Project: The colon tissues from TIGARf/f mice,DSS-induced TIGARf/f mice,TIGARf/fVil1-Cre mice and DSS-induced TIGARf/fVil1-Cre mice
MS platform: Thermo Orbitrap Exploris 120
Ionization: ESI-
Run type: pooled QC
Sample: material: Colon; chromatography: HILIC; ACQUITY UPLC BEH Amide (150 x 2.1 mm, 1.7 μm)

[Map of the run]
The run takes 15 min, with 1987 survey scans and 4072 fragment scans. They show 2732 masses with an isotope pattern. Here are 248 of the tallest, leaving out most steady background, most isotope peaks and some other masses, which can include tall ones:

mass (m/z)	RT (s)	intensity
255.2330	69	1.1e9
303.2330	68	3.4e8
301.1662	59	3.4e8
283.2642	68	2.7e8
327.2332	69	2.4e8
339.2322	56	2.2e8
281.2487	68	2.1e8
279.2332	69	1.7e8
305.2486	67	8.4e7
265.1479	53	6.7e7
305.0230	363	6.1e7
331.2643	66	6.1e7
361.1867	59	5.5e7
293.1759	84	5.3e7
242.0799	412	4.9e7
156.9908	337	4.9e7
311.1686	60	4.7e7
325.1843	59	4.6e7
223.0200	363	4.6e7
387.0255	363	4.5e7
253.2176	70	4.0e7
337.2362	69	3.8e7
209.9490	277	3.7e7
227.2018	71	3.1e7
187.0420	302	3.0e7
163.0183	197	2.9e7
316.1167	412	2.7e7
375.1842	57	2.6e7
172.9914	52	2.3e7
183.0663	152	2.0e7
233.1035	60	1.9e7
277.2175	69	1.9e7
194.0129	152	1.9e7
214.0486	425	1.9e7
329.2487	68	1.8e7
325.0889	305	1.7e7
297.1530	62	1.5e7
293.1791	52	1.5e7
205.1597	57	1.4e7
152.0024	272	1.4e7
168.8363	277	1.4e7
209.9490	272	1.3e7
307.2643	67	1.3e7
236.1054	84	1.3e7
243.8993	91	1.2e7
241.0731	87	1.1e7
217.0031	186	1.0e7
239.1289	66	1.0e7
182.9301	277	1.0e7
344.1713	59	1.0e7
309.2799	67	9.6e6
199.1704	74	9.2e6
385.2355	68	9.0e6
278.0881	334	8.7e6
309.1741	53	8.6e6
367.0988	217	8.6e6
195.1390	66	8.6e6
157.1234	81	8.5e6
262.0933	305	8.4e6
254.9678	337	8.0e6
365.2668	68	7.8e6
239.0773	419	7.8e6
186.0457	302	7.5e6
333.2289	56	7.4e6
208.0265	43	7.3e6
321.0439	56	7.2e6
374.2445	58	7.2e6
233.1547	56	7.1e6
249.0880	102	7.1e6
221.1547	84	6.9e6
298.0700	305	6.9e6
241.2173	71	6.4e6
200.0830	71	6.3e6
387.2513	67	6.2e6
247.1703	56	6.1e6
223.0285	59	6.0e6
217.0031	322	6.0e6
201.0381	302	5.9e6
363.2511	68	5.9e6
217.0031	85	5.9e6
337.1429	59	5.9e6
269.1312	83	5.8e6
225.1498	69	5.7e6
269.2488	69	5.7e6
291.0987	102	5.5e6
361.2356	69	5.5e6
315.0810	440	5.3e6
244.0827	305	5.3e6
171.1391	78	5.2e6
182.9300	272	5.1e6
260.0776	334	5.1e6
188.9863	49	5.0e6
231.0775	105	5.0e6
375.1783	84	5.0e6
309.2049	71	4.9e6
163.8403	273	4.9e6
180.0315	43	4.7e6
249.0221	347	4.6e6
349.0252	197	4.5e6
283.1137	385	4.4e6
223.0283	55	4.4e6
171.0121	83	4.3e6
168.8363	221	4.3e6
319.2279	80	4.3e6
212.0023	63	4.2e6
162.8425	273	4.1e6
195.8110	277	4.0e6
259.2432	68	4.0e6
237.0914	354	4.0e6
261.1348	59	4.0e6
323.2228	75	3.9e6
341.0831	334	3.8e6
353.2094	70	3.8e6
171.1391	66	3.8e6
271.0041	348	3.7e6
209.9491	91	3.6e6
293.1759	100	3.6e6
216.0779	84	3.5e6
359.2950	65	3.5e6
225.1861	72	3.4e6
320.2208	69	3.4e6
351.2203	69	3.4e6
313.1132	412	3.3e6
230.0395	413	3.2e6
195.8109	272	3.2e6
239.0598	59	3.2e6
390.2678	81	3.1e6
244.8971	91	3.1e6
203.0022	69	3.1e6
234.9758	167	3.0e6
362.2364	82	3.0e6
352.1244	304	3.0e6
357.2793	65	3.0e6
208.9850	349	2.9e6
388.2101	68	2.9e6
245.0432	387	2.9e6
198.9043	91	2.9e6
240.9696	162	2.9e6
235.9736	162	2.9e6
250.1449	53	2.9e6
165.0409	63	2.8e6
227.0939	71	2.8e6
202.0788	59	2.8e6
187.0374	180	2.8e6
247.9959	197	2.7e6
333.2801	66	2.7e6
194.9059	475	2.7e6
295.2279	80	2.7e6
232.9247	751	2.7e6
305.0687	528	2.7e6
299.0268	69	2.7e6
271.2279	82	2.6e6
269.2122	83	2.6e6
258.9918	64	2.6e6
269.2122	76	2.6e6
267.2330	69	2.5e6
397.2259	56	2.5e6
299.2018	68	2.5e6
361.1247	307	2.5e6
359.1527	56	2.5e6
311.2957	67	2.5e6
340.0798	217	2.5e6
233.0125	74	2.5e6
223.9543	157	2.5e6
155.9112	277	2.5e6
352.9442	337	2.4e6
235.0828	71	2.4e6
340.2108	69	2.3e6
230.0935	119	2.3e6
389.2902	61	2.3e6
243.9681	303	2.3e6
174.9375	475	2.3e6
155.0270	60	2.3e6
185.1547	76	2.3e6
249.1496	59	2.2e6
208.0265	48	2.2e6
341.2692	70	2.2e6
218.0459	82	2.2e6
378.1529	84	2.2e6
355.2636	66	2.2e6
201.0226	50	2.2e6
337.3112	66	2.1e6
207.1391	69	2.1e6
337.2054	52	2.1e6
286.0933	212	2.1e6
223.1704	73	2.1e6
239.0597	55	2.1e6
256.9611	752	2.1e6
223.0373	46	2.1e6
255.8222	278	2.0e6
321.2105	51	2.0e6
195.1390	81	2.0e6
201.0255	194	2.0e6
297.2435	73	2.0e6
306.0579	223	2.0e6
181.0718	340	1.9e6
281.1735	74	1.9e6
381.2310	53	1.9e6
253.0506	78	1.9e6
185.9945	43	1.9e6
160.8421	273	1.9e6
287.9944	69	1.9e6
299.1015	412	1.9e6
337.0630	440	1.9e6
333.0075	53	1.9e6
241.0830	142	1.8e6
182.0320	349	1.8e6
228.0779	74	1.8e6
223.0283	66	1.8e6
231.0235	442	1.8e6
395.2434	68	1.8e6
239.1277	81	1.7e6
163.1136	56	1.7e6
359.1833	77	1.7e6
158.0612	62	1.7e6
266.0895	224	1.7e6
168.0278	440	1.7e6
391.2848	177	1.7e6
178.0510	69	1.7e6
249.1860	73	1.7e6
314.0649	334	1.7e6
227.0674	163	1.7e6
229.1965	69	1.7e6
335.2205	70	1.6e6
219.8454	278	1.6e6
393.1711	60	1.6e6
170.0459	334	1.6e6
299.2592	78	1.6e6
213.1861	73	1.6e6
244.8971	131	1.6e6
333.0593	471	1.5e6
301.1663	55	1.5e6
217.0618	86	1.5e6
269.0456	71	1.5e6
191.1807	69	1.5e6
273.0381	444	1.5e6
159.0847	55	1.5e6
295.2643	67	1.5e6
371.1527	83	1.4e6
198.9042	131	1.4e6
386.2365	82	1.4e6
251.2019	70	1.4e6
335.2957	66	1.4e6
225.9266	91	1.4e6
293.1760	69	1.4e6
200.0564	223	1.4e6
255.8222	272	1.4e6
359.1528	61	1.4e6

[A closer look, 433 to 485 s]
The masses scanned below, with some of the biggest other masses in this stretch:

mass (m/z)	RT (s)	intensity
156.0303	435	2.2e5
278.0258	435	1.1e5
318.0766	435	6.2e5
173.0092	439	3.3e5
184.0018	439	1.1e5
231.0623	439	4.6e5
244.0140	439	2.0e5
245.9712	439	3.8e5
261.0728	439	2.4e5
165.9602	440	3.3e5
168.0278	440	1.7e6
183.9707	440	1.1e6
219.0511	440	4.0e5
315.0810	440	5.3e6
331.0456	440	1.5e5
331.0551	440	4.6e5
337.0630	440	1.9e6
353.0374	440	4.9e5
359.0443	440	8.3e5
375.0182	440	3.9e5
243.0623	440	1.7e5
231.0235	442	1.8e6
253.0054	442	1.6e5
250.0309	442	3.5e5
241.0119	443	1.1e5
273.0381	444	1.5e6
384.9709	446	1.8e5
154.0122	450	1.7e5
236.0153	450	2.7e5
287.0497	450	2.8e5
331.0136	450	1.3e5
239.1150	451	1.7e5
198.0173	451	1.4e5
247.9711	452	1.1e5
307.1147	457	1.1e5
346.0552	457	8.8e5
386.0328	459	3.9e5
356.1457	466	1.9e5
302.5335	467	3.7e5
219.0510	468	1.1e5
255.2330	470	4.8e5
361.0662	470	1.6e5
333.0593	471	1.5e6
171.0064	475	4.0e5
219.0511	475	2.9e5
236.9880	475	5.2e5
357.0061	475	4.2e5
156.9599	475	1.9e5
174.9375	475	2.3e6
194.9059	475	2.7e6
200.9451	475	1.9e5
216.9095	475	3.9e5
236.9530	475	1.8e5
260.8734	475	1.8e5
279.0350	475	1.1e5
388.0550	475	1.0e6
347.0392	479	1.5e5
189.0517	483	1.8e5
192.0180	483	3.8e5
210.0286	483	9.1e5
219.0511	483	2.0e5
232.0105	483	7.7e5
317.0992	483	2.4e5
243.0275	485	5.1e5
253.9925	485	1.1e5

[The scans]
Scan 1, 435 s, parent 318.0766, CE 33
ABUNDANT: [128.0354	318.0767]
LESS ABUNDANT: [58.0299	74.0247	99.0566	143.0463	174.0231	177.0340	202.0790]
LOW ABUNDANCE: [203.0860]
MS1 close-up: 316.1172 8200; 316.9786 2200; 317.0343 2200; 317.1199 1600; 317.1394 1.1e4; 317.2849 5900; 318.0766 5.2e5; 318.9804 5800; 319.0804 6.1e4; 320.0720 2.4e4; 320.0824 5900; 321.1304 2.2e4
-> Ion formula C11H16N3O6S-; adduct and structure open. Class: Carboxylic acids and derivatives.
Annotated peaks:
  58.0299 C2H4NO-
  74.0247 C2H4NO2-
  99.0566 C4H7N2O-
  128.0354 C5H6NO3- (loss of C6H10N2O3S)
  143.0463 C5H7N2O3- (loss of C6H9NO3S)
  174.0231 C6H8NO3S- (loss of C5H8N2O3)
  177.0340 C5H9N2O3S- (loss of C6H7NO3)
  318.0767 precursor

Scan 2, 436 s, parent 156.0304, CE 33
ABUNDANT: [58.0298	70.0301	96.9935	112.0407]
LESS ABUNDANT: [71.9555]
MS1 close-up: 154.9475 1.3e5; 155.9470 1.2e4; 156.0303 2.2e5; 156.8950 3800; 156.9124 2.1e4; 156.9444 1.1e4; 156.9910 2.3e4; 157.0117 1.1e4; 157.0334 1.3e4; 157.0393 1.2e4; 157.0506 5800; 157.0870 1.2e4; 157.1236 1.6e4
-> Likely formula C6H7NO4 ([M-H]-, ion C6H6NO4-).
Candidates for C6H7NO4 [M-H]-, with the chance of each:
  34% N-(2,5-dioxooxolan-3-yl)acetamide, CC(=O)NC1CC(=O)OC1=O
  4% CC(=O)NC(=O)C=CC(=O)O (in silico)
  3% CC(=O)N1C(=O)CC1C(=O)O (in silico)
  59% not listed
Annotated peaks:
  58.0298 C2H4NO- (loss of C4H2O3)
  70.0301 C3H4NO- (loss of C3H2O3)
  96.9935 C4HO3- (loss of C2H5NO)
  112.0407 C5H6NO2- (loss of CO2)

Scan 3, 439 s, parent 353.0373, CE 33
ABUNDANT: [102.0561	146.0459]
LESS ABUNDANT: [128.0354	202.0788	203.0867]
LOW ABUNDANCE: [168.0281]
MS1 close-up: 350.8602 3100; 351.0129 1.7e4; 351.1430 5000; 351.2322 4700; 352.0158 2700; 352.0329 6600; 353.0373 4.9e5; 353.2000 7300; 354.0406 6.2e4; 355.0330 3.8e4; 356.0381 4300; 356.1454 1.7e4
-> By mass alone: 146.0459 C5H8NO4-, 128.0354 C5H6NO3-, 102.0561 C4H8NO2-. No confident formula. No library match.

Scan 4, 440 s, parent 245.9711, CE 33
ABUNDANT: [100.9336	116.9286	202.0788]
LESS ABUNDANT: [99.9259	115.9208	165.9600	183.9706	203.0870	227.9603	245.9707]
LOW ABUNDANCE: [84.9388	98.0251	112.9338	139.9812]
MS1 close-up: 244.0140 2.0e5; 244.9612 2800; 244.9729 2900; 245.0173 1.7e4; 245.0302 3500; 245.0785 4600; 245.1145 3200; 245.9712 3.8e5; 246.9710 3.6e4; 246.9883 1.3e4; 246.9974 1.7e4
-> Reads as inorganic or metal-containing ion.

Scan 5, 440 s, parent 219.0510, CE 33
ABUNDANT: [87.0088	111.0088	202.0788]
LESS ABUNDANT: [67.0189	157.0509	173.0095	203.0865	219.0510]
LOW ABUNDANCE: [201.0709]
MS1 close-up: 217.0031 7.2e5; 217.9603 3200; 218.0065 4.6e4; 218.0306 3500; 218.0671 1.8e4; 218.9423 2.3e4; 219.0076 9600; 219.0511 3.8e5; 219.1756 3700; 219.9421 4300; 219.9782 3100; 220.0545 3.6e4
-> Likely formula C8H12O7 ([M-H]-, ion C8H11O7-). Class: Carboxylic acids and derivatives.
Annotated peaks:
  67.0189 C4H3O- (loss of C4H8O6)
  87.0088 C3H3O3- (loss of C5H8O4)
  111.0088 C5H3O3- (loss of C3H8O4)
  157.0509 C7H9O4- (loss of CH2O3)
  173.0095 C6H5O6- (loss of C2H6O)
  219.0510 precursor

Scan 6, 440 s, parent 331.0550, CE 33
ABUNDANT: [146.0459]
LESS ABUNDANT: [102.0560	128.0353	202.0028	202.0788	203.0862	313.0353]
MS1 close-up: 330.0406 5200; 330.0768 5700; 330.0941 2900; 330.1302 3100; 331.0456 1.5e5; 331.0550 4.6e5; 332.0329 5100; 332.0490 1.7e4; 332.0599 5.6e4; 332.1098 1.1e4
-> By mass alone: 146.0459 C5H8NO4-, 128.0353 C5H6NO3-, 102.0560 C4H8NO2-. No confident formula. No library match.

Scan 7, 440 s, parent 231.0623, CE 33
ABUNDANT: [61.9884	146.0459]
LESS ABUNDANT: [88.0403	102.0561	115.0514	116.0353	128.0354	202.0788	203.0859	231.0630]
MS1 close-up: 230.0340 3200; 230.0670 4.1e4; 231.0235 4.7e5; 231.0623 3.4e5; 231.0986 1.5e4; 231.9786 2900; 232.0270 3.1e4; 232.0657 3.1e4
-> Ion formula C8H11N2O6-; adduct and structure open. Class: Carboxylic acids and derivatives.
Annotated peaks:
  88.0403 C3H6NO2- (loss of C5H5NO4)
  102.0561 C4H8NO2- (loss of C4H3NO4)
  115.0514 C4H7N2O2- (loss of C4H4O4)
  116.0353 C4H6NO3- (loss of C4H5NO3)
  128.0354 C5H6NO3- (loss of C3H5NO3)
  146.0459 C5H8NO4- (loss of C3H3NO2)
  231.0630 precursor

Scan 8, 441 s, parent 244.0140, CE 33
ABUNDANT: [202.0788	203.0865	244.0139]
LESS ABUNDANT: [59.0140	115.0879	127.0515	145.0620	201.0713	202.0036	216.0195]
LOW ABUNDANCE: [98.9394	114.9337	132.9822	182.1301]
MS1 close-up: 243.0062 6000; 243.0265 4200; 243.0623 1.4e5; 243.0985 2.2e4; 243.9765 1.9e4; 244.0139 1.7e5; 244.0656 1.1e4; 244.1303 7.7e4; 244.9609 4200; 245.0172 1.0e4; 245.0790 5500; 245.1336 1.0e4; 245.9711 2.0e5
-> By mass alone: 127.0515 C5H7N2O2-, 59.0140 C2H3O2-. No confident formula. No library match.

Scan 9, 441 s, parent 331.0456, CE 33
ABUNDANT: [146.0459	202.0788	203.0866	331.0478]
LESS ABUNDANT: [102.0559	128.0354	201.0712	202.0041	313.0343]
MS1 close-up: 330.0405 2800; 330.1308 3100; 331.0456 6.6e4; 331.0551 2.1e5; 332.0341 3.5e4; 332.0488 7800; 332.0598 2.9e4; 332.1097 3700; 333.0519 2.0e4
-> By mass alone: 146.0459 C5H8NO4-, 128.0354 C5H6NO3-, 102.0559 C4H8NO2-. No confident formula. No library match. The spectrum may be mixed.

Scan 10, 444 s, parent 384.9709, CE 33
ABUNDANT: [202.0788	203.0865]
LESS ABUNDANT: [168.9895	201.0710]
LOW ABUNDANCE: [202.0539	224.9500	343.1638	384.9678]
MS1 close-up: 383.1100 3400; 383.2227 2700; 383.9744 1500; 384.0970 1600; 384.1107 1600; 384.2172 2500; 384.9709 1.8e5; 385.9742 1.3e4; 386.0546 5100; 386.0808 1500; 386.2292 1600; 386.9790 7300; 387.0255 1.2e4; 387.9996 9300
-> Ranked ion formulas (unconfirmed): C16H11Cl2O5S-, score 0.17. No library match.

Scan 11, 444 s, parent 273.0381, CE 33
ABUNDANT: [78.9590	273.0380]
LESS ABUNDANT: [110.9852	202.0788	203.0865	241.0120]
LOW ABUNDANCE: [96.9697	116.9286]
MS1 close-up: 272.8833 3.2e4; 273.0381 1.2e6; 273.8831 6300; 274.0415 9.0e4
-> Likely formula C7H15O9P ([M-H]-, ion C7H14O9P-).
Candidates for C7H15O9P [M-H]-, with the chance of each:
  44% COP(=O)(O)OC1C(O)C(O)C(O)C(O)C1O
  24% COP(=O)(O)OC1OC(CO)C(O)C(O)C1O
  5% COP(=O)(O)OCC1OC(O)C(O)C(O)C1O
  5% COC1OC(COP(=O)(O)O)C(O)C(O)C1O
  22% not listed
Annotated peaks:
  78.9590 O3P- (loss of C7H14O6)
  96.9697 H2O4P- (loss of C7H12O5)
  110.9852 CH4O4P- (loss of C6H10O5)
  241.0120 C6H10O8P- (loss of CH4O)
  273.0380 precursor

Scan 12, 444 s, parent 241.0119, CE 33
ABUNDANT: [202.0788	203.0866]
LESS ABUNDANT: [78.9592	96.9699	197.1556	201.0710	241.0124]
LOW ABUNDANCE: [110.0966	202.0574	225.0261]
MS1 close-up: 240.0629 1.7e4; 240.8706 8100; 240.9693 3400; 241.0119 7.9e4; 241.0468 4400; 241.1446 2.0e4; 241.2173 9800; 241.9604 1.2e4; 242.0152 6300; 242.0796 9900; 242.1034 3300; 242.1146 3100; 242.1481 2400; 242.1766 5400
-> Appears at about the same time as scan 11, which has this ion among its fragments, so it may be a piece formed before the scan. Going by this scan only: Likely formula C6H11O8P ([M-H]-, ion C6H10O8P-). Some main peaks are unassigned, so the spectrum may be mixed.

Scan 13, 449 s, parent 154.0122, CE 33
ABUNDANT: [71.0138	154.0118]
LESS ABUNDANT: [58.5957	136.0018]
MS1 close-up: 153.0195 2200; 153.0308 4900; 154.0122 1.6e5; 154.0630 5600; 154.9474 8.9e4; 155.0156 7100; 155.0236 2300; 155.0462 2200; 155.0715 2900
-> [M+Na-2H]- of C4H7NO4, probably Aspartic acid, NC(CC(=O)O)C(=O)O. Class: Carboxylic acids and derivatives. Another ion of the same compound would help confirm this.
Annotated peaks:
  71.0138 C3H3O2- (loss of CH2NNaO2)
  136.0018 C4H3NNaO3- (loss of H2O)
  154.0118 precursor

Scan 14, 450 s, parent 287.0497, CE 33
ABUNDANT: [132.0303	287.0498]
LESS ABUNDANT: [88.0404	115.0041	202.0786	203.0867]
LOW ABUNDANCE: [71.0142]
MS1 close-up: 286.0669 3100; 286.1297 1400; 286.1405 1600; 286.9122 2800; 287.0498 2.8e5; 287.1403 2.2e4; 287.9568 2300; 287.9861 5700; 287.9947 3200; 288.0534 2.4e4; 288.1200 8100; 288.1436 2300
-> By mass alone: 115.0041 C4H3O4-, 88.0404 C3H6NO2-. No confident formula. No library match.

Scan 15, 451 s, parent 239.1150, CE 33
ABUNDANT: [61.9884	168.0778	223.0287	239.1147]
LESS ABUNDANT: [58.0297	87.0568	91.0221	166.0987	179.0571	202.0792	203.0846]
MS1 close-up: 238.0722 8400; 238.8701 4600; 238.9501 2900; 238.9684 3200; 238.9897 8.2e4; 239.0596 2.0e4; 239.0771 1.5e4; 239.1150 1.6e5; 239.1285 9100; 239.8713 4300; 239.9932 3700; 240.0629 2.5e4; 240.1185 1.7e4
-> Ion formula C10H15N4O3-; adduct and structure open. Class: Peptidomimetics.
Annotated peaks:
  58.0297 C2H4NO- (loss of C8H11N3O2)
  87.0568 C3H7N2O- (loss of C7H8N2O2)
  166.0987 C8H12N3O- (loss of C2H3NO2)
  168.0778 C7H10N3O2- (loss of C3H5NO)
  179.0571 C7H7N4O2- (loss of C3H8O)
  239.1147 precursor

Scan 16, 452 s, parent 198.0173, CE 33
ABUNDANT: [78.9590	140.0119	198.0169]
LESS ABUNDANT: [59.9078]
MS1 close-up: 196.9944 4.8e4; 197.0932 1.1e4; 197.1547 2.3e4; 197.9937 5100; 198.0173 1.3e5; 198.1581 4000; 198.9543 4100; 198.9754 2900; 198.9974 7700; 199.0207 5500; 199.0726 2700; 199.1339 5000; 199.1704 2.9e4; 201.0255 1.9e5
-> Likely formula C4H10NO6P ([M-H]-, ion C4H9NO6P-).
Candidates for C4H10NO6P [M-H]-, with the chance of each:
  37% o-Phosphothreonine, CC(OP(=O)(O)O)C(N)C(=O)O
  4% 2-[2-aminoethoxy(hydroxy)phosphoryl]oxyacetic acid, NCCOP(=O)(O)OCC(=O)O
  3% o-phosphohomoserine, NC(CCOP(=O)(O)O)C(=O)O
  56% not listed
Annotated peaks:
  78.9590 O3P- (loss of C4H9NO3)
  140.0119 C2H7NO4P- (loss of C2H2O2)
  198.0169 precursor

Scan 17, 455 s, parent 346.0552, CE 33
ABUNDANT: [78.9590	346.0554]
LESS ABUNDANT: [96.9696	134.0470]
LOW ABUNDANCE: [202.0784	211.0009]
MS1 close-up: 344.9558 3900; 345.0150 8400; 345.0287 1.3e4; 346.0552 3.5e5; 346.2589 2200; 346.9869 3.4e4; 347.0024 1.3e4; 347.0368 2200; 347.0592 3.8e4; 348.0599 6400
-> [M-H]- of adenosine 5'-monophosphate (C10H14N5O7P); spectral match. C(OP(=O)(O)O)C1OC(n2cnc3c(N)ncnc32)C(O)C1O The spectrum does not separate it from 3'-AMP (Nc1ncnc2c1ncn2C1OC(CO)C(OP(=O)(O)O)C1O). Class: Purine nucleotides.
Annotated peaks:
  78.9590 O3P-
  96.9696 H2O4P-
  134.0470 C5H4N5-
  211.0009 C5H8O7P- (loss of C5H5N5)
  346.0554 precursor

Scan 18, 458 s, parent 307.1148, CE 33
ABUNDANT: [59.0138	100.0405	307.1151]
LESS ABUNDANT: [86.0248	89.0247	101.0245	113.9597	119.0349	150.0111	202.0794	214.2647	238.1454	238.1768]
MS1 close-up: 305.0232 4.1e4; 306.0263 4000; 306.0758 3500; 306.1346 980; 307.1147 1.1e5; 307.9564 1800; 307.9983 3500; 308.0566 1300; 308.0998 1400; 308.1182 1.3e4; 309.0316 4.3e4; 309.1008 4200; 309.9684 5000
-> Likely formula C11H20N2O8 ([M-H]-, ion C11H19N2O8-).
Candidates for C11H20N2O8 [M-H]-, with the chance of each:
  25% Tn Antigen, CC(=O)NC1C(OCC(N)C(=O)O)OC(CO)C(O)C1O
  75% not listed
Annotated peaks:
  59.0138 C2H3O2-
  86.0248 C3H4NO2-
  89.0247 C3H5O3-
  100.0405 C4H6NO2-
  101.0245 C4H5O3-
  119.0349 C4H7O4- (loss of C7H12N2O4)
  307.1151 precursor

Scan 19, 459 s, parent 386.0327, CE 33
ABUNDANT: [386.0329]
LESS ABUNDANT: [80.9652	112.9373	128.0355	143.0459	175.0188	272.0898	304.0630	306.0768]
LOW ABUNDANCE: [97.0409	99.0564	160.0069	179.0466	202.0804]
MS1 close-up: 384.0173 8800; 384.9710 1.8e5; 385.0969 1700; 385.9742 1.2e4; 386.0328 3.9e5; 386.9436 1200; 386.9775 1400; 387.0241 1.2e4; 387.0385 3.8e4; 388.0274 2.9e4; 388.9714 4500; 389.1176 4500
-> Precursor loses SO3 to 306.0768. By mass alone: 143.0459 C5H7N2O3-, 128.0355 C5H6NO3-, 99.0564 C4H7N2O-, 97.0409 C4H5N2O-. No confident formula. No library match.

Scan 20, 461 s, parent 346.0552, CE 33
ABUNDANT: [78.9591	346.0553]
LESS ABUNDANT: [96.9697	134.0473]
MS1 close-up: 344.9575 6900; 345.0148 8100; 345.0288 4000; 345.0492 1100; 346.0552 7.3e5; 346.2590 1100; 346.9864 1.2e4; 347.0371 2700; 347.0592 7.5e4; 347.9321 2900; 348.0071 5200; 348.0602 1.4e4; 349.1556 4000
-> [M-H]-, C10H14N5O7P, c12ncnc(N)c1ncn2C1OC(COP(=O)(O)O)C(O)C1O, adenosine 5'-monophosphate [level 2] The spectrum does not separate it from 3'-AMP (Nc1ncnc2c1ncn2C1OC(CO)C(OP(=O)(O)O)C1O). Compound class: Nucleosides, nucleotides, and analogues > Purine nucleotides.
Annotated peaks:
  78.9591 O3P-
  96.9697 H2O4P-
  134.0473 C5H4N5-
  346.0553 precursor

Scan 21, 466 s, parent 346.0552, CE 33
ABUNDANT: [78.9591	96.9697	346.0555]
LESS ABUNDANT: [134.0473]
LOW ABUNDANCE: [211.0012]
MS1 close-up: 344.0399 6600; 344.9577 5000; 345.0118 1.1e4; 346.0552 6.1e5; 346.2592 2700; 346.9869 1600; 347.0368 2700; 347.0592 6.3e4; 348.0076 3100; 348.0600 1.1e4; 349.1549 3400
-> adenosine 5'-monophosphate, C10H14N5O7P, [M-H]-, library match (level 2). SMILES OP(=O)(O)OCC1OC(n2cnc3c(N)ncnc32)C(O)C1O The spectrum does not separate it from 3'-AMP (Nc1ncnc2c1ncn2C1OC(CO)C(OP(=O)(O)O)C1O). Belongs to Nucleosides, nucleotides, and analogues > Purine nucleotides.
Annotated peaks:
  78.9591 O3P-
  96.9697 H2O4P-
  134.0473 C5H4N5-
  211.0012 C5H8O7P- (loss of C5H5N5)
  346.0555 precursor

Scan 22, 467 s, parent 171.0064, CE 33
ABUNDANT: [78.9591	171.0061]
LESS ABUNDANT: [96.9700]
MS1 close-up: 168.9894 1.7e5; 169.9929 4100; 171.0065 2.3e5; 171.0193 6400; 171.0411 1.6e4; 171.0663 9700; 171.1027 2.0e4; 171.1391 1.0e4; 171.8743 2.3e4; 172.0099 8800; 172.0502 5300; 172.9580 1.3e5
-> Likely formula C3H9O6P ([M-H]-, ion C3H8O6P-).
Candidates for C3H9O6P [M-H]-, with the chance of each:
  36% Glycerol 3-phosphate, O=P(O)(O)OCC(O)CO
  18% Glycerol 2-phosphate, O=P(O)(O)OC(CO)CO
  46% not listed
Annotated peaks:
  78.9591 O3P- (loss of C3H8O3)
  96.9700 H2O4P- (loss of C3H6O2)
  171.0061 precursor

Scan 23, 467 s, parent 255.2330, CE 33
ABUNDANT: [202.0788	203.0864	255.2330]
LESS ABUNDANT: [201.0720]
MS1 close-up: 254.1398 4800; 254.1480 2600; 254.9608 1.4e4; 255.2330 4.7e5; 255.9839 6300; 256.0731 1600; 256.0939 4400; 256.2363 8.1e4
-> Likely formula C16H32O2 ([M-H]-, ion C16H31O2-). Some main peaks are unassigned, so the spectrum may be mixed.

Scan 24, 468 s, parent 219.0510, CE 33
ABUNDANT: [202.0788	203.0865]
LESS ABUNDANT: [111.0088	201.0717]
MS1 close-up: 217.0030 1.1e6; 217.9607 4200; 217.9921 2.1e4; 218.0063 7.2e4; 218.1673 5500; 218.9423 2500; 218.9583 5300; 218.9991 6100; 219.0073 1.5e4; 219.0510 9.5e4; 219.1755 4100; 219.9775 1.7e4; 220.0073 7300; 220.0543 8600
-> Ion formula C8H11O7-; adduct and structure open. A better scan would help confirm this. Some main peaks are unassigned, so the spectrum may be mixed.

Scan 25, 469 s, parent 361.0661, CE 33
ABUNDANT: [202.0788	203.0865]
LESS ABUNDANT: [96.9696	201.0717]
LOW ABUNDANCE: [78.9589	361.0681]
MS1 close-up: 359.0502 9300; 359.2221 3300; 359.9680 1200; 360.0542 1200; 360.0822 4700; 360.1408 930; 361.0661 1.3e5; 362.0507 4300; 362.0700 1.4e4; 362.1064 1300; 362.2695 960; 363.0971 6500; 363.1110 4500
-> Ranked ion formulas (unconfirmed): C17H14FN2O4S-, score 0.22. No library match.

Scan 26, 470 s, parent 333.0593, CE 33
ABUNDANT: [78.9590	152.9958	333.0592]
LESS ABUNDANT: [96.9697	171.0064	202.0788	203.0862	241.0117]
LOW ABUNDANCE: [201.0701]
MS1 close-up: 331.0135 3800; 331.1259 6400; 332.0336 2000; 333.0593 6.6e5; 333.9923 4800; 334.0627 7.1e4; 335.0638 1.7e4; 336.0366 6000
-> Likely formula C9H19O11P ([M-H]-, ion C9H18O11P-).
Candidates for C9H19O11P [M-H]-, with the chance of each:
  49% Glycerylphosphoinositol, O=P(O)(OCC(O)CO)OC1C(O)C(O)C(O)C(O)C1O
  7% O=P(O)(OCC(O)CO)OC1OC(CO)C(O)C(O)C1O
  3% O=P(O)(OC(CO)CO)OC1C(O)C(O)C(O)C(O)C1O (in silico)
  41% not listed
Annotated peaks:
  78.9590 O3P-
  96.9697 H2O4P-
  152.9958 C3H6O5P- (loss of C6H12O6)
  171.0064 C3H8O6P- (loss of C6H10O5)
  241.0117 C6H10O8P- (loss of C3H8O3)
  333.0592 precursor

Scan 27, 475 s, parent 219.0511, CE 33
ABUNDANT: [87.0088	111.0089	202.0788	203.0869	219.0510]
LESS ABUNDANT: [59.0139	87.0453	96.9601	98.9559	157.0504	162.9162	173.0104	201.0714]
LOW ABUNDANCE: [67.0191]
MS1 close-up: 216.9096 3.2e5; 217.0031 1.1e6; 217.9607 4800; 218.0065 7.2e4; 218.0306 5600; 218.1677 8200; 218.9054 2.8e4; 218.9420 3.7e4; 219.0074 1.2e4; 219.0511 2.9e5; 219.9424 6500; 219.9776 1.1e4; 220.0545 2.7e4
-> Likely formula C8H12O7 ([M-H]-, ion C8H11O7-). Class: Carboxylic acids and derivatives.
Annotated peaks:
  59.0139 C2H3O2- (loss of C6H8O5)
  67.0191 C4H3O- (loss of C4H8O6)
  87.0088 C3H3O3- (loss of C5H8O4)
  87.0453 C4H7O2- (loss of C4H4O5)
  111.0089 C5H3O3- (loss of C3H8O4)
  157.0504 C7H9O4- (loss of CH2O3)
  219.0510 precursor

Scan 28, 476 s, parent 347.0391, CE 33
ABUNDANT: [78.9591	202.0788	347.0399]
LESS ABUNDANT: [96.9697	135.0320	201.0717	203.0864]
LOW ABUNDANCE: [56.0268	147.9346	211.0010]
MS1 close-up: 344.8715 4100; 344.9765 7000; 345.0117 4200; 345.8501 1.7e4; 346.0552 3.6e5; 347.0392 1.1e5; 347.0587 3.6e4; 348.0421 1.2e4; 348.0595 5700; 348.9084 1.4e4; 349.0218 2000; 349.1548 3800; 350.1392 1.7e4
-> Ion formula C10H12N4O8P-; adduct and structure open. Class: Purine nucleotides.
Annotated peaks:
  78.9591 O3P-
  96.9697 H2O4P-
  347.0399 precursor

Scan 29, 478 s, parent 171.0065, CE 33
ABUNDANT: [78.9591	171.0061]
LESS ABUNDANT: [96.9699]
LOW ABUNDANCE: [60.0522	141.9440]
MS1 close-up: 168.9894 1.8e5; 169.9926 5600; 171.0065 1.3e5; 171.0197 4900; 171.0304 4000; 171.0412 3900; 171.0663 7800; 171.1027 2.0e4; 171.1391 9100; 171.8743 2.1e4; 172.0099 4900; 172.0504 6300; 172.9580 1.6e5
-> Ion formula C3H8O6P-; adduct and structure open.
Annotated peaks:
  78.9591 O3P- (loss of C3H8O3)
  96.9699 H2O4P- (loss of C3H6O2)
  171.0061 precursor

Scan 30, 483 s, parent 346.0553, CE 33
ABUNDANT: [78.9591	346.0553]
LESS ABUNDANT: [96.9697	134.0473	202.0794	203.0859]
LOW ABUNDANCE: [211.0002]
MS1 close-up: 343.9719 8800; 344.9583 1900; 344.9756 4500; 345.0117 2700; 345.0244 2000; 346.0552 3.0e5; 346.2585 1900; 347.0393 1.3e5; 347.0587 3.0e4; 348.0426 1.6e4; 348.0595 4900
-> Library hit: adenosine 5'-monophosphate; C10H14N5O7P; [M-H]-; Nc1ncnc2c1ncn2C1OC(COP(=O)(O)O)C(O)C1O. Could also be 3'-AMP (Nc1ncnc2c1ncn2C1OC(CO)C(OP(=O)(O)O)C1O). Belongs to Purine nucleotides.
Annotated peaks:
  78.9591 O3P-
  96.9697 H2O4P-
  134.0473 C5H4N5-
  346.0553 precursor

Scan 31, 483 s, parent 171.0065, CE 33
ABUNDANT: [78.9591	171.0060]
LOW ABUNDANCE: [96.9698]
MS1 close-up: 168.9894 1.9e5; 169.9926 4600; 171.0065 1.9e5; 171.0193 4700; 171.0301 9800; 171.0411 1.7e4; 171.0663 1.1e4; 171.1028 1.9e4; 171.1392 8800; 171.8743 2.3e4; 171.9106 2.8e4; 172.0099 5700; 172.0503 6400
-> Likely formula C3H9O6P ([M-H]-, ion C3H8O6P-).
Annotated peaks:
  78.9591 O3P- (loss of C3H8O3)
  96.9698 H2O4P- (loss of C3H6O2)
  171.0060 precursor

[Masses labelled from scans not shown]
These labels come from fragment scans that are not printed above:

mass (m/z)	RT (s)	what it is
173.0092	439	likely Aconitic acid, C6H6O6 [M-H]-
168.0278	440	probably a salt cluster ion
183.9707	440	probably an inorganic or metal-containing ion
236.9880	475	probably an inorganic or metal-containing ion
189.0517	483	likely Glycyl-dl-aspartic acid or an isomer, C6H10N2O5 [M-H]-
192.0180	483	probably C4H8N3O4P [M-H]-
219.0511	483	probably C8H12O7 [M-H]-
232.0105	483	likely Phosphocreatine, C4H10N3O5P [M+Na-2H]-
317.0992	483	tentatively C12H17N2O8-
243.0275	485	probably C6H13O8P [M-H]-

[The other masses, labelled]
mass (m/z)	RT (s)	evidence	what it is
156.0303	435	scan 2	probably C6H7NO4 [M-H]-
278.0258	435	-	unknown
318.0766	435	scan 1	C11H16N3O6S-
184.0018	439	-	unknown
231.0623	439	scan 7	C8H11N2O6-
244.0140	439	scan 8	unknown
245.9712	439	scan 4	probably an inorganic or metal-containing ion
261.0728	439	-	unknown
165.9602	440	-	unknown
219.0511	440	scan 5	probably C8H12O7 [M-H]-
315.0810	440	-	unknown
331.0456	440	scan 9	unknown
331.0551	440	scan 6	unknown
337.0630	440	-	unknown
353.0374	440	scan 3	unknown
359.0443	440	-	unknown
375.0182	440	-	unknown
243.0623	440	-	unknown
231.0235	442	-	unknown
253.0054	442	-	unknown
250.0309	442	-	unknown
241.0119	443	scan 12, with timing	C6H10O8P-, probably an in-source fragment of the molecule that gives 273.0381 (C7H15O9P)
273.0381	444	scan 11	probably C7H15O9P [M-H]-
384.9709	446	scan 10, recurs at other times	unknown (perhaps background, or a peak's tail)
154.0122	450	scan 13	likely Aspartic acid, C4H7NO4 [M+Na-2H]-
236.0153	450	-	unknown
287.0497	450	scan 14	unknown
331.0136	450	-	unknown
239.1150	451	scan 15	C10H15N4O3-
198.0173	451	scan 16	probably C4H10NO6P [M-H]-
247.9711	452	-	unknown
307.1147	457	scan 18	probably C11H20N2O8 [M-H]-
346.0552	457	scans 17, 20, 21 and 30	putatively adenosine 5'-monophosphate or an isomer, C10H14N5O7P [M-H]-
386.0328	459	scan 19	unknown
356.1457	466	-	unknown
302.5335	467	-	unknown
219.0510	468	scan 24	probably C8H11O7- (the spectrum may be mixed)
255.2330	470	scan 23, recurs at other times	probably C16H32O2 [M-H]- (the spectrum may be mixed) (perhaps background, or a peak's tail)
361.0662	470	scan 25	unknown
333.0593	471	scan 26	probably C9H19O11P [M-H]-
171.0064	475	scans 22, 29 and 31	probably C3H9O6P [M-H]-
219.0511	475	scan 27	probably C8H12O7 [M-H]-
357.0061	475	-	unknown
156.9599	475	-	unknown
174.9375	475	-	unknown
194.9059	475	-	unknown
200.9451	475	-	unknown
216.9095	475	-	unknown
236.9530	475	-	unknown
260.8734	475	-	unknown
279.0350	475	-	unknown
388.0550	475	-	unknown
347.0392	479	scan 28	C10H12N4O8P-
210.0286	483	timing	probably [M-H]- of the molecule that gives 232.0105 (likely Phosphocreatine)
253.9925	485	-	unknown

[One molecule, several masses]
- At 444 s, 2 masses probably come from one molecule, C7H15O9P: 273.0381 [M-H]- and 241.0119 fragment.
- At 483 s, 2 masses probably come from one molecule, likely Phosphocreatine (C4H10N3O5P): 232.0105 [M+Na-2H]- and 210.0286 [M-H]-.